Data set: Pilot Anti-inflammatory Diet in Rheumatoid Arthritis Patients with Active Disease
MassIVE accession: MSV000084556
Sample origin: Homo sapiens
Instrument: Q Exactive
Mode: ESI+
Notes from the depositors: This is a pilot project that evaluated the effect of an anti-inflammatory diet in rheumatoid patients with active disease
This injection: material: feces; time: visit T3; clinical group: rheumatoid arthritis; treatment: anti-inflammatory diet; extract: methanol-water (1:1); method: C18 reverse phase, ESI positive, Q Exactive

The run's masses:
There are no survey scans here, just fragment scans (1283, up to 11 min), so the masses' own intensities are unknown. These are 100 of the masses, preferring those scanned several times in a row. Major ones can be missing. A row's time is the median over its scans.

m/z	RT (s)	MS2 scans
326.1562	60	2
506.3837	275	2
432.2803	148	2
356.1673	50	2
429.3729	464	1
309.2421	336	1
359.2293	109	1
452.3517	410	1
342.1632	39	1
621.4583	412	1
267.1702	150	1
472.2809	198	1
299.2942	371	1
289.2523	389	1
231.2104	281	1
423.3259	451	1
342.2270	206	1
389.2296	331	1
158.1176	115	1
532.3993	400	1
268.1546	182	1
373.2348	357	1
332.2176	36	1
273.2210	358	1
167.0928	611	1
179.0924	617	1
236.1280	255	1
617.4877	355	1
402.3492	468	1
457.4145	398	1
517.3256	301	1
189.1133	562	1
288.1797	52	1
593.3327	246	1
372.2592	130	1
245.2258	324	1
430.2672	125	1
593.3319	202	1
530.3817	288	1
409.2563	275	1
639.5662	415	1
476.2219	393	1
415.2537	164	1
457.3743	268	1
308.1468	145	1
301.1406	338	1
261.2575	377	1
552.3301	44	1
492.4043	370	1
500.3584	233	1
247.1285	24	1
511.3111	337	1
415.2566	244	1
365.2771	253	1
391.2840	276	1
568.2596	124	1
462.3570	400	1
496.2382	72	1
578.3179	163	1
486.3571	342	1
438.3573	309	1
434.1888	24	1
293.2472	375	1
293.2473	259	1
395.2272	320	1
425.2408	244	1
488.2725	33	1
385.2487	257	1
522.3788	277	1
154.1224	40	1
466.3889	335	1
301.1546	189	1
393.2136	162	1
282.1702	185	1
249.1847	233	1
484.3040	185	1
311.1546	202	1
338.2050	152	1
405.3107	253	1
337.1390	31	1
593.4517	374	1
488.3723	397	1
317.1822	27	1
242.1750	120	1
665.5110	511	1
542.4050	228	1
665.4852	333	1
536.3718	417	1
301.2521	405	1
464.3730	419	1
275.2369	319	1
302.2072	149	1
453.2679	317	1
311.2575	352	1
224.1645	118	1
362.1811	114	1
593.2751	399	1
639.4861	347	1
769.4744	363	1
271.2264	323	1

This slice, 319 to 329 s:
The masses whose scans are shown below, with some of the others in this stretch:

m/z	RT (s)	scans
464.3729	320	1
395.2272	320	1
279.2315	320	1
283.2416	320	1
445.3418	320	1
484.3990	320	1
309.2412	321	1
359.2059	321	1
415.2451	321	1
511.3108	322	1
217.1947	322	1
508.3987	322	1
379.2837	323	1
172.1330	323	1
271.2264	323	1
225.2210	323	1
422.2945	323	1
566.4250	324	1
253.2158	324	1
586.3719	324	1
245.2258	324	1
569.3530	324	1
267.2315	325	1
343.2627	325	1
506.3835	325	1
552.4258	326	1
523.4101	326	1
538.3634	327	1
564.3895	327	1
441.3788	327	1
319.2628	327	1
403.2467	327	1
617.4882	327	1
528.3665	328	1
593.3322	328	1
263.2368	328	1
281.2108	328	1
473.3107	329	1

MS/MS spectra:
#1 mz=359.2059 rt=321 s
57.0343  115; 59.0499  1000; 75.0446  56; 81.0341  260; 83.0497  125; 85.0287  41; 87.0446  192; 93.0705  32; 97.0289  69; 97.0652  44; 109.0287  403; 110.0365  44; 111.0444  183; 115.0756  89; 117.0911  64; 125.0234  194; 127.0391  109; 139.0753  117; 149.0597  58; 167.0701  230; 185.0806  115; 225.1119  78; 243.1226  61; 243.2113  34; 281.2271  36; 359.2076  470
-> Likely formula C18H30O7 ([M+H]+, ion C18H31O7+).
Fragment ions:
- m/z 359.2076 precursor
- m/z 243.1226 C12H19O5+
- m/z 225.1119 C12H17O4+
- m/z 185.0806 C9H13O4+
- m/z 167.0701 C9H11O3+
- m/z 149.0597 C9H9O2+
- m/z 139.0753 C8H11O2+
- m/z 127.0391 C6H7O3+
- m/z 125.0234 C6H5O3+
- m/z 117.0911 C6H13O2+
- m/z 115.0756 C6H11O2+
- m/z 111.0444 C6H7O2+
- m/z 109.0287 C6H5O2+
- m/z 97.0652 C6H9O+
- m/z 97.0289 C5H5O2+
- m/z 87.0446 C4H7O2+
- m/z 85.0287 C4H5O2+
- m/z 83.0497 C5H7O+
- m/z 81.0341 C5H5O+
- m/z 75.0446 C3H7O2+
- m/z 59.0499 C3H7O+
- m/z 57.0343 C3H5O+

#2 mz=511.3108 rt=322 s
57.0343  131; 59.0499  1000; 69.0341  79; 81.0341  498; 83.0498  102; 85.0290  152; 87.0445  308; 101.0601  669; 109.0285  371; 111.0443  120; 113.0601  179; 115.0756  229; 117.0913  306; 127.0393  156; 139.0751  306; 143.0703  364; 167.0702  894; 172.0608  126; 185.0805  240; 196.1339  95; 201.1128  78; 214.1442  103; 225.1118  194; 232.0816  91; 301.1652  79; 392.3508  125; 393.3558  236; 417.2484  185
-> Best ion formula, uncertain: C24H47O11+.
Fragment ions:
- m/z 417.2484 C21H37O8+
- m/z 225.1118 C12H17O4+
- m/z 201.1128 C10H17O4+
- m/z 185.0805 C9H13O4+
- m/z 167.0702 C9H11O3+
- m/z 143.0703 C7H11O3+
- m/z 139.0751 C8H11O2+
- m/z 127.0393 C6H7O3+
- m/z 117.0913 C6H13O2+
- m/z 115.0756 C6H11O2+
- m/z 113.0601 C6H9O2+
- m/z 111.0443 C6H7O2+
- m/z 109.0285 C6H5O2+
- m/z 101.0601 C5H9O2+
- m/z 87.0445 C4H7O2+
- m/z 85.0290 C4H5O2+
- m/z 83.0498 C5H7O+
- m/z 81.0341 C5H5O+
- m/z 69.0341 C4H5O+
- m/z 59.0499 C3H7O+
- m/z 57.0343 C3H5O+

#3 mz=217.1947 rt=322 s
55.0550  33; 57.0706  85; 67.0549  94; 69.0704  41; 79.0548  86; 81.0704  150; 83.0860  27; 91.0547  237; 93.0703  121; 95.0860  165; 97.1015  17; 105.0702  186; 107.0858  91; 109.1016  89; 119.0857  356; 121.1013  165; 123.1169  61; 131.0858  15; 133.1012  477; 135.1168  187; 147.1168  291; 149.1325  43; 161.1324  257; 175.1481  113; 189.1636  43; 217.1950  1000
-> Ion formula C16H25+; adduct and structure open.
Fragment ions:
- m/z 217.1950 precursor
- m/z 189.1636 C14H21+ (C2H4 lost)
- m/z 175.1481 C13H19+ (C3H6 lost)
- m/z 161.1324 C12H17+ (C4H8 lost)
- m/z 149.1325 C11H17+ (C5H8 lost)
- m/z 147.1168 C11H15+ (C5H10 lost)
- m/z 135.1168 C10H15+ (C6H10 lost)
- m/z 133.1012 C10H13+ (C6H12 lost)
- m/z 123.1169 C9H15+ (C7H10 lost)
- m/z 121.1013 C9H13+ (C7H12 lost)
- m/z 119.0857 C9H11+ (C7H14 lost)
- m/z 109.1016 C8H13+
- m/z 107.0858 C8H11+
- m/z 105.0702 C8H9+
- m/z 95.0860 C7H11+
- m/z 93.0703 C7H9+
- m/z 91.0547 C7H7+
- m/z 83.0860 C6H11+
- m/z 81.0704 C6H9+
- m/z 79.0548 C6H7+
- m/z 69.0704 C5H9+
- m/z 67.0549 C5H7+
- m/z 57.0706 C4H9+
- m/z 55.0550 C4H7+

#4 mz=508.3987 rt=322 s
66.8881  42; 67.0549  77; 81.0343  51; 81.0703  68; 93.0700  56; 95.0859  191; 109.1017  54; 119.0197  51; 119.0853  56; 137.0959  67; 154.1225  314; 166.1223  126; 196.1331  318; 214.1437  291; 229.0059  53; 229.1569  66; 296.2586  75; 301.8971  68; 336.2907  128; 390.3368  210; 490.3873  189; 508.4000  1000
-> Best ion formula, uncertain: C30H54NO5+.
Fragment ions:
- m/z 508.4000 precursor
- m/z 390.3368 C25H44NO2+
- m/z 336.2907 C21H38NO2+
- m/z 296.2586 C18H34NO2+
- m/z 214.1437 C11H20NO3+
- m/z 196.1331 C11H18NO2+
- m/z 166.1223 C10H16NO+
- m/z 154.1225 C9H16NO+
- m/z 137.0959 C9H13O+
- m/z 119.0853 C9H11+
- m/z 109.1017 C8H13+
- m/z 95.0859 C7H11+
- m/z 93.0700 C7H9+
- m/z 81.0703 C6H9+
- m/z 81.0343 C5H5O+
- m/z 67.0549 C5H7+

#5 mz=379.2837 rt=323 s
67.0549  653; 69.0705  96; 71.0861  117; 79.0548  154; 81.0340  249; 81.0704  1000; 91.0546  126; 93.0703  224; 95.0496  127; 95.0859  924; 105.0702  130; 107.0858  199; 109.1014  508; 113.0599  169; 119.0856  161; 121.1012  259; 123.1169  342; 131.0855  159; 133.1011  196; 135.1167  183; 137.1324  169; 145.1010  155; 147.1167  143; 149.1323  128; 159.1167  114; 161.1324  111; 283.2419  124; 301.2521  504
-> Ion formula C23H39O4+; adduct and structure open.
Fragment ions:
- m/z 301.2521 C21H33O+ (C2H6O3 lost)
- m/z 283.2419 C21H31+
- m/z 161.1324 C12H17+
- m/z 159.1167 C12H15+
- m/z 149.1323 C11H17+
- m/z 147.1167 C11H15+
- m/z 145.1010 C11H13+
- m/z 137.1324 C10H17+
- m/z 135.1167 C10H15+
- m/z 133.1011 C10H13+
- m/z 131.0855 C10H11+
- m/z 123.1169 C9H15+
- m/z 121.1012 C9H13+
- m/z 119.0856 C9H11+
- m/z 113.0599 C6H9O2+
- m/z 109.1014 C8H13+
- m/z 107.0858 C8H11+
- m/z 105.0702 C8H9+
- m/z 95.0859 C7H11+
- m/z 95.0496 C6H7O+
- m/z 93.0703 C7H9+
- m/z 91.0546 C7H7+
- m/z 81.0704 C6H9+
- m/z 81.0340 C5H5O+
- m/z 79.0548 C6H7+
- m/z 71.0861 C5H11+
- m/z 69.0705 C5H9+
- m/z 67.0549 C5H7+

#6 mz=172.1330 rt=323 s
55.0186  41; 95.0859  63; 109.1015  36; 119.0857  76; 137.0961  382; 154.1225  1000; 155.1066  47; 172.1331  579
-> [M+H]+ of gabapentin (C9H17NO2); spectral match. NCC1(CC(=O)O)CCCCC1. Belongs to Organic acids and derivatives > Carboxylic acids and derivatives.
Fragment ions:
- m/z 172.1331 precursor
- m/z 155.1066 C9H15O2+ (NH3 lost)
- m/z 154.1225 C9H16NO+ (H2O lost)
- m/z 137.0961 C9H13O+ (H2O + NH3 lost)
- m/z 119.0857 C9H11+ (2 H2O + NH3 lost)
- m/z 109.1015 C8H13+ (CH5NO2 lost)
- m/z 95.0859 C7H11+ (C2H7NO2 lost)
- m/z 55.0186 C3H3O+

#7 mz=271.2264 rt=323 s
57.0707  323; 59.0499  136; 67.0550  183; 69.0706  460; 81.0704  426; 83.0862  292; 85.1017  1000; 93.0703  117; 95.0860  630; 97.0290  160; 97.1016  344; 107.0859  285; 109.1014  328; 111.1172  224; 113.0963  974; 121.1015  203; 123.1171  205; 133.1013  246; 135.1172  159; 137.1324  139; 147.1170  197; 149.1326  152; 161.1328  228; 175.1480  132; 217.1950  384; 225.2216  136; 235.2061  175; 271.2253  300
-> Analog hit: FA 18:1;O2 | [M+H]+ | delta -44.0262 | -C2H4O. Ion C16H31O3+, neutral C16H30O3. Treat the relationship as a lead only.
Fragment ions:
- m/z 271.2253 precursor
- m/z 235.2061 C16H27O+ (2 H2O lost)
- m/z 217.1950 C16H25+ (3 H2O lost)
- m/z 149.1326 C11H17+
- m/z 147.1170 C11H15+
- m/z 137.1324 C10H17+
- m/z 135.1172 C10H15+
- m/z 133.1013 C10H13+
- m/z 123.1171 C9H15+
- m/z 121.1015 C9H13+
- m/z 113.0963 C7H13O+
- m/z 109.1014 C8H13+
- m/z 107.0859 C8H11+
- m/z 97.1016 C7H13+
- m/z 95.0860 C7H11+
- m/z 93.0703 C7H9+
- m/z 85.1017 C6H13+
- m/z 83.0862 C6H11+
- m/z 81.0704 C6H9+
- m/z 69.0706 C5H9+
- m/z 67.0550 C5H7+
- m/z 57.0707 C4H9+

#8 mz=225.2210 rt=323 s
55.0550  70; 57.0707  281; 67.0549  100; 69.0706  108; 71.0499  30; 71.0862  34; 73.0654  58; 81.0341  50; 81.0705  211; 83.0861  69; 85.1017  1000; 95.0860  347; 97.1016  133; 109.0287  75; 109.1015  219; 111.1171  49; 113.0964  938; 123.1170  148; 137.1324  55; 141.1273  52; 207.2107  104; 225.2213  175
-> Ion formula C15H29O+; adduct and structure open.
Fragment ions:
- m/z 225.2213 precursor
- m/z 207.2107 C15H27+ (H2O lost)
- m/z 141.1273 C9H17O+ (C6H12 lost)
- m/z 137.1324 C10H17+ (C5H12O lost)
- m/z 123.1170 C9H15+
- m/z 113.0964 C7H13O+
- m/z 111.1171 C8H15+
- m/z 109.1015 C8H13+
- m/z 97.1016 C7H13+
- m/z 95.0860 C7H11+
- m/z 85.1017 C6H13+
- m/z 83.0861 C6H11+
- m/z 81.0705 C6H9+
- m/z 73.0654 C4H9O+
- m/z 69.0706 C5H9+
- m/z 67.0549 C5H7+
- m/z 57.0707 C4H9+
- m/z 55.0550 C4H7+

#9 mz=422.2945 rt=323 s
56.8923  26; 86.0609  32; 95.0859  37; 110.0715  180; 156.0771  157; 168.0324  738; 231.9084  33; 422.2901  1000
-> Low-mass fragments fit 156.0771 C6H10N3O2+, 110.0715 C5H8N3+.

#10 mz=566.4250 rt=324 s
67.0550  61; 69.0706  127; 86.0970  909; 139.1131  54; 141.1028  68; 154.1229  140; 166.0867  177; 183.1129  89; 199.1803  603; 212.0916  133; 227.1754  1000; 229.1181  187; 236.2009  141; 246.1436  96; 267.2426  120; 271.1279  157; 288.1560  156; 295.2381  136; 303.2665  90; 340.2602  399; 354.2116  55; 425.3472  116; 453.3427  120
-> [M+H]+ of C30H55N5O5; a weak lead is Viscumamide, CCC(C)C1NC(=O)C(CC(C)C)NC(=O)C(C(C)CC)NC(=O)C(CC(C)C)NC(=O)C(CC(C)C)NC1=O or something close to it. Likely class: Carboxylic acids and derivatives.
Fragment ions:
- m/z 453.3427 C24H45N4O4+
- m/z 340.2602 C18H34N3O3+
- m/z 295.2381 C17H31N2O2+
- m/z 288.1560 C12H22N3O5+
- m/z 271.1279 C10H17N5O4+•
- m/z 267.2426 C16H31N2O+
- m/z 236.2009 C15H26NO+
- m/z 229.1181 C10H17N2O4+
- m/z 227.1754 C12H23N2O2+
- m/z 212.0916 C10H14NO4+
- m/z 199.1803 C11H23N2O+
- m/z 183.1129 C9H15N2O2+
- m/z 166.0867 C9H12NO2+
- m/z 154.1229 C9H16NO+
- m/z 141.1028 C7H13N2O+
- m/z 86.0970 C5H12N+
- m/z 69.0706 C5H9+
- m/z 67.0550 C5H7+

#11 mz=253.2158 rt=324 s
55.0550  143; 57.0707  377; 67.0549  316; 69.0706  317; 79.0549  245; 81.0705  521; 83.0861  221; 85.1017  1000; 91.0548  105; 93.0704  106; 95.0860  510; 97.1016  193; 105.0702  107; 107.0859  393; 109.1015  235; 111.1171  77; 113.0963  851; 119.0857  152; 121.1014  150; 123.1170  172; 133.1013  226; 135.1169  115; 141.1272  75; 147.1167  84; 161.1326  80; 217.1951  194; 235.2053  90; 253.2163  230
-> Appears at about the same time as scan 7, and the two masses fit one molecule, C16H30O3, as [M+H]+ there and [M+H-H2O]+ here. Tentatively 10-keto palmitic acid, CCCCCCC(=O)CCCCCCCCC(=O)O (C16H30O3, [M+H-H2O]+). Likely class: Fatty Acyls.
Fragment ions:
- m/z 253.2163 precursor
- m/z 235.2053 C16H27O+ (H2O lost)
- m/z 217.1951 C16H25+ (2 H2O lost)
- m/z 141.1272 C9H17O+
- m/z 135.1169 C10H15+
- m/z 133.1013 C10H13+
- m/z 123.1170 C9H15+
- m/z 121.1014 C9H13+
- m/z 119.0857 C9H11+
- m/z 113.0963 C7H13O+
- m/z 111.1171 C8H15+
- m/z 109.1015 C8H13+
- m/z 107.0859 C8H11+
- m/z 105.0702 C8H9+
- m/z 97.1016 C7H13+
- m/z 95.0860 C7H11+
- m/z 93.0704 C7H9+
- m/z 91.0548 C7H7+
- m/z 85.1017 C6H13+
- m/z 83.0861 C6H11+
- m/z 81.0705 C6H9+
- m/z 79.0549 C6H7+
- m/z 69.0706 C5H9+
- m/z 67.0549 C5H7+
- m/z 57.0707 C4H9+
- m/z 55.0550 C4H7+
Ranked candidates for C16H30O3 [M+H-H2O]+:
- 10-keto palmitic acid, CCCCCCC(=O)CCCCCCCCC(=O)O 0.58
- other 0.42

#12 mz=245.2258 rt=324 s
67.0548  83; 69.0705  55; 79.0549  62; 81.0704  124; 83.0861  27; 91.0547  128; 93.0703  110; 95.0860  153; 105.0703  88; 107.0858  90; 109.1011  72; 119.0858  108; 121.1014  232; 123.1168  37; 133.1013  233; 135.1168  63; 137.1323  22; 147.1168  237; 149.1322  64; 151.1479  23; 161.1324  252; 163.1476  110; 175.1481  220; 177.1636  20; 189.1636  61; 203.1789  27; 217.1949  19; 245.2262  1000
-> Ion formula C18H29+; adduct and structure open.
Fragment ions:
- m/z 245.2262 precursor
- m/z 217.1949 C16H25+ (C2H4 lost)
- m/z 203.1789 C15H23+ (C3H6 lost)
- m/z 189.1636 C14H21+ (C4H8 lost)
- m/z 177.1636 C13H21+ (C5H8 lost)
- m/z 175.1481 C13H19+ (C5H10 lost)
- m/z 163.1476 C12H19+ (C6H10 lost)
- m/z 161.1324 C12H17+ (C6H12 lost)
- m/z 151.1479 C11H19+ (C7H10 lost)
- m/z 149.1322 C11H17+ (C7H12 lost)
- m/z 147.1168 C11H15+ (C7H14 lost)
- m/z 137.1323 C10H17+
- m/z 135.1168 C10H15+
- m/z 133.1013 C10H13+
- m/z 123.1168 C9H15+
- m/z 121.1014 C9H13+
- m/z 119.0858 C9H11+
- m/z 109.1011 C8H13+
- m/z 107.0858 C8H11+
- m/z 105.0703 C8H9+
- m/z 95.0860 C7H11+
- m/z 93.0703 C7H9+
- m/z 91.0547 C7H7+
- m/z 83.0861 C6H11+
- m/z 81.0704 C6H9+
- m/z 79.0549 C6H7+
- m/z 69.0705 C5H9+
- m/z 67.0548 C5H7+

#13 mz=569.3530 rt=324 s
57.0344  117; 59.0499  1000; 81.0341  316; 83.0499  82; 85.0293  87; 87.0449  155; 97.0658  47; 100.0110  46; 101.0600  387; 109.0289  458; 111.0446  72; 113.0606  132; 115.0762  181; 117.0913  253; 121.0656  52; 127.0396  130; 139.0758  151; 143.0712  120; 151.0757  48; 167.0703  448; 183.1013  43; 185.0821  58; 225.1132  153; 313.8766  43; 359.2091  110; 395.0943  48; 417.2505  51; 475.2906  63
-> Likely formula C27H52O12 ([M+H]+, ion C27H53O12+).
Fragment ions:
- m/z 475.2906 C24H43O9+
- m/z 225.1132 C12H17O4+
- m/z 183.1013 C10H15O3+
- m/z 167.0703 C9H11O3+
- m/z 151.0757 C9H11O2+
- m/z 143.0712 C7H11O3+
- m/z 139.0758 C8H11O2+
- m/z 127.0396 C6H7O3+
- m/z 121.0656 C8H9O+
- m/z 117.0913 C6H13O2+
- m/z 115.0762 C6H11O2+
- m/z 113.0606 C6H9O2+
- m/z 111.0446 C6H7O2+
- m/z 109.0289 C6H5O2+
- m/z 101.0600 C5H9O2+
- m/z 97.0658 C6H9O+
- m/z 87.0449 C4H7O2+
- m/z 85.0293 C4H5O2+
- m/z 83.0499 C5H7O+
- m/z 81.0341 C5H5O+
- m/z 59.0499 C3H7O+
- m/z 57.0344 C3H5O+

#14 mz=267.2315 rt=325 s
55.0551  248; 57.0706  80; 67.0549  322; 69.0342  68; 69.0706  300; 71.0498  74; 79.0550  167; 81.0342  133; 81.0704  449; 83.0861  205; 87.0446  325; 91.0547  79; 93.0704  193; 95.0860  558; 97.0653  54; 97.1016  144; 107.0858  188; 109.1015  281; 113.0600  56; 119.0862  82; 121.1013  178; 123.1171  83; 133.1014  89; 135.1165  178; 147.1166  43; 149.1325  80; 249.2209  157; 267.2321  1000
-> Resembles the [M+H-H2O]+ spectrum of FA 18:1 (m/z 265.2526); the precursor differs by +O -CH2. Ion formula C17H31O2+. The link is tentative.
Fragment ions:
- m/z 267.2321 precursor
- m/z 249.2209 C17H29O+ (H2O lost)
- m/z 149.1325 C11H17+
- m/z 135.1165 C10H15+
- m/z 123.1171 C9H15+
- m/z 121.1013 C9H13+
- m/z 113.0600 C6H9O2+
- m/z 109.1015 C8H13+
- m/z 107.0858 C8H11+
- m/z 97.1016 C7H13+
- m/z 97.0653 C6H9O+
- m/z 95.0860 C7H11+
- m/z 93.0704 C7H9+
- m/z 91.0547 C7H7+
- m/z 87.0446 C4H7O2+
- m/z 83.0861 C6H11+
- m/z 81.0704 C6H9+
- m/z 81.0342 C5H5O+
- m/z 79.0550 C6H7+
- m/z 71.0498 C4H7O+
- m/z 69.0706 C5H9+
- m/z 69.0342 C4H5O+
- m/z 67.0549 C5H7+
- m/z 57.0706 C4H9+
- m/z 55.0551 C4H7+

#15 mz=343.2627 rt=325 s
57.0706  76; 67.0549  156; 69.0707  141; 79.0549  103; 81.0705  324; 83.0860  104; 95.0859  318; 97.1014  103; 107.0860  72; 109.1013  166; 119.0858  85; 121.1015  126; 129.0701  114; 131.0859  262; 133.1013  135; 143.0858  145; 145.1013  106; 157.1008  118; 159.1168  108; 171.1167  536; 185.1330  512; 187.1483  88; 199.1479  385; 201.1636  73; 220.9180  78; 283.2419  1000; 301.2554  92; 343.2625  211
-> Ion formula C23H35O2+; adduct and structure open.
Fragment ions:
- m/z 343.2625 precursor
- m/z 283.2419 C21H31+ (C2H4O2 lost)
- m/z 201.1636 C15H21+
- m/z 199.1479 C15H19+
- m/z 187.1483 C14H19+
- m/z 185.1330 C14H17+
- m/z 171.1167 C13H15+
- m/z 159.1168 C12H15+
- m/z 157.1008 C12H13+
- m/z 145.1013 C11H13+
- m/z 143.0858 C11H11+
- m/z 133.1013 C10H13+
- m/z 131.0859 C10H11+
- m/z 129.0701 C10H9+
- m/z 121.1015 C9H13+
- m/z 119.0858 C9H11+
- m/z 109.1013 C8H13+
- m/z 107.0860 C8H11+
- m/z 97.1014 C7H13+
- m/z 95.0859 C7H11+
- m/z 83.0860 C6H11+
- m/z 81.0705 C6H9+
- m/z 79.0549 C6H7+
- m/z 69.0707 C5H9+
- m/z 67.0549 C5H7+
- m/z 57.0706 C4H9+
Ranked candidates for C23H38O4 [M+H-2H2O]+:
- Meteneprost, C=C1CC(O)C(C=CC(O)C(C)(C)CCCC)C1CC=CCCCC(=O)O 0.11
- other 0.89

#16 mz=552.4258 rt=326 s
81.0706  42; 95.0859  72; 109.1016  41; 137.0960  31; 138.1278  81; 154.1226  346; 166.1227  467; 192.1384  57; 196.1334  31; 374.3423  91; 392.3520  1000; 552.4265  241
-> Best ion formula, uncertain: C32H58NO6+.
Fragment ions:
- m/z 552.4265 precursor
- m/z 392.3520 C25H46NO2+
- m/z 374.3423 C25H44NO+
- m/z 192.1384 C12H18NO+
- m/z 166.1227 C10H16NO+
- m/z 154.1226 C9H16NO+
- m/z 138.1278 C9H16N+
- m/z 109.1016 C8H13+
- m/z 95.0859 C7H11+
- m/z 81.0706 C6H9+

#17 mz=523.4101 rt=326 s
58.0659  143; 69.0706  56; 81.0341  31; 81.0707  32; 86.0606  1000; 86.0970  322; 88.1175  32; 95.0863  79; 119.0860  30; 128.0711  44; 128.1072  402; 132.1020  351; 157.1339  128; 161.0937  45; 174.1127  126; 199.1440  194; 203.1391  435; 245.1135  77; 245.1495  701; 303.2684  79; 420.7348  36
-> Best ion formula, uncertain: C30H55N2O5+. This ion alone may not settle the call.
Fragment ions:
- m/z 303.2684 C21H35O+
- m/z 245.1495 C11H21N2O4+
- m/z 245.1135 C10H17N2O5+
- m/z 203.1391 C9H19N2O3+
- m/z 199.1440 C10H19N2O2+
- m/z 174.1127 C8H16NO3+
- m/z 157.1339 C8H17N2O+
- m/z 132.1020 C6H14NO2+
- m/z 128.1072 C7H14NO+
- m/z 128.0711 C6H10NO2+
- m/z 95.0863 C7H11+
- m/z 86.0970 C5H12N+
- m/z 86.0606 C4H8NO+
- m/z 69.0706 C5H9+
- m/z 58.0659 C3H8N+

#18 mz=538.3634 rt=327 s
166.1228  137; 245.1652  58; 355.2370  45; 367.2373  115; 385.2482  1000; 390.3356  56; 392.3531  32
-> Candidate ion formulas, none certain: C32H48N3O4+, score 0.28. Low-mass fragments fit 166.1228 C10H16NO+.

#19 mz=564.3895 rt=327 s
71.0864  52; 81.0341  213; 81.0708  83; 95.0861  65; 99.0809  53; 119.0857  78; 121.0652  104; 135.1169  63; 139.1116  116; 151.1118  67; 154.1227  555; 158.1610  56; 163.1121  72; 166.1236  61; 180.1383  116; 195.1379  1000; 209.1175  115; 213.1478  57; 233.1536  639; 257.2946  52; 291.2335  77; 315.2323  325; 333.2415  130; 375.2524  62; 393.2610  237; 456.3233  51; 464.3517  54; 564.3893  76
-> Best ion formula, uncertain: C32H54NO7+.
Fragment ions:
- m/z 564.3893 precursor
- m/z 464.3517 C31H46NO2+
- m/z 375.2524 C23H35O4+
- m/z 315.2323 C21H31O2+
- m/z 233.1536 C15H21O2+
- m/z 213.1478 C12H21O3+
- m/z 209.1175 C12H17O3+
- m/z 195.1379 C12H19O2+
- m/z 180.1383 C11H18NO+
- m/z 166.1236 C10H16NO+
- m/z 163.1121 C11H15O+
- m/z 154.1227 C9H16NO+
- m/z 151.1118 C10H15O+
- m/z 139.1116 C9H15O+
- m/z 135.1169 C10H15+
- m/z 121.0652 C8H9O+
- m/z 119.0857 C9H11+
- m/z 99.0809 C6H11O+
- m/z 95.0861 C7H11+
- m/z 81.0708 C6H9+
- m/z 81.0341 C5H5O+
- m/z 71.0864 C5H11+

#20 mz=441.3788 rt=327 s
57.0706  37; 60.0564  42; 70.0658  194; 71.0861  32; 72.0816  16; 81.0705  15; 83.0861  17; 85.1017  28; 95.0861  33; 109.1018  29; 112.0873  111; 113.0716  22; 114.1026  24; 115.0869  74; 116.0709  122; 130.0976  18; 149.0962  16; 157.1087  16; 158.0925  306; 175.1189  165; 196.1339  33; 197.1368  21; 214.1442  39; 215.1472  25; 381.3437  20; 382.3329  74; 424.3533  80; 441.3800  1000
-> C24H48N4O3, [M+H]+, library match (level 2). SMILES CCCCCCCCCCCCCCCCCC(=O)NC(CCCN=C(N)N)C(=O)O Branching and double-bond position are not determined by this spectrum.
Fragment ions:
- m/z 441.3800 precursor
- m/z 424.3533 C24H46N3O3+ (NH3 lost)
- m/z 382.3329 C23H44NO3+ (CH5N3 lost)
- m/z 175.1189 C6H15N4O2+
- m/z 158.0925 C6H12N3O2+
- m/z 157.1087 C6H13N4O+
- m/z 130.0976 C5H12N3O+
- m/z 116.0709 C5H10NO2+
- m/z 115.0869 C5H11N2O+
- m/z 114.1026 C5H12N3+
- m/z 113.0716 C5H9N2O+
- m/z 112.0873 C5H10N3+
- m/z 109.1018 C8H13+
- m/z 95.0861 C7H11+
- m/z 85.1017 C6H13+
- m/z 83.0861 C6H11+
- m/z 81.0705 C6H9+
- m/z 72.0816 C4H10N+
- m/z 71.0861 C5H11+
- m/z 70.0658 C4H8N+
- m/z 57.0706 C4H9+

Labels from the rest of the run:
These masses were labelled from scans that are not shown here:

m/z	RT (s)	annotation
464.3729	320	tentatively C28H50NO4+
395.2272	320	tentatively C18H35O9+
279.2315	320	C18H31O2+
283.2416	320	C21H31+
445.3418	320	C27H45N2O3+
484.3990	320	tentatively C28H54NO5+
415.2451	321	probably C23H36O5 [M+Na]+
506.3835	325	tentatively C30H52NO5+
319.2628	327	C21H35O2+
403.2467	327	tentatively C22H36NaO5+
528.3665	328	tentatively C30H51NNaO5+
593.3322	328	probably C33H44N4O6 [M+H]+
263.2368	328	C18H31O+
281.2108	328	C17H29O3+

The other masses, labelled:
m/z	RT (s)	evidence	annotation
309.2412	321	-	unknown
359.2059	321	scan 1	probably C18H30O7 [M+H]+
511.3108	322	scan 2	tentatively C24H47O11+
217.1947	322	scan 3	C16H25+
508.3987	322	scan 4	tentatively C30H54NO5+
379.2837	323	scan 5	C23H39O4+
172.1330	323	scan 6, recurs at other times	putatively gabapentin, C9H17NO2 [M+H]+ (perhaps background, or a peak's tail)
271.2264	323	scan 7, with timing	probably [M+H]+ of the molecule that gives 253.2158 (tentatively 10-keto palmitic acid)
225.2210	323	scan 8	C15H29O+
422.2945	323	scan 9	unknown
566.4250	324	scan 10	tentatively Viscumamide or an isomer, C30H55N5O5 [M+H]+
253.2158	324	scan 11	tentatively 10-keto palmitic acid, C16H30O3 [M+H-H2O]+
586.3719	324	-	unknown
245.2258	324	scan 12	C18H29+
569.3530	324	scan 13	probably C27H52O12 [M+H]+
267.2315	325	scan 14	C17H31O2+
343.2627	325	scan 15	C23H35O2+
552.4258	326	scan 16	tentatively C32H58NO6+
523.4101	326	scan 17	tentatively C30H55N2O5+
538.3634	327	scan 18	unknown
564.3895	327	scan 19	tentatively C32H54NO7+
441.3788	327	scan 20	putatively CCCCCCCCCCCCCCCCCC(=O)NC(CCCN=C(N)N)C(=O)O or an isomer, C24H48N4O3 [M+H]+
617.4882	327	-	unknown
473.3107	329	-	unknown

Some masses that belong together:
- At 324 s, 2 masses probably come from one molecule, tentatively 10-keto palmitic acid (C16H30O3): 253.2158 [M+H-H2O]+ and 271.2264 [M+H]+.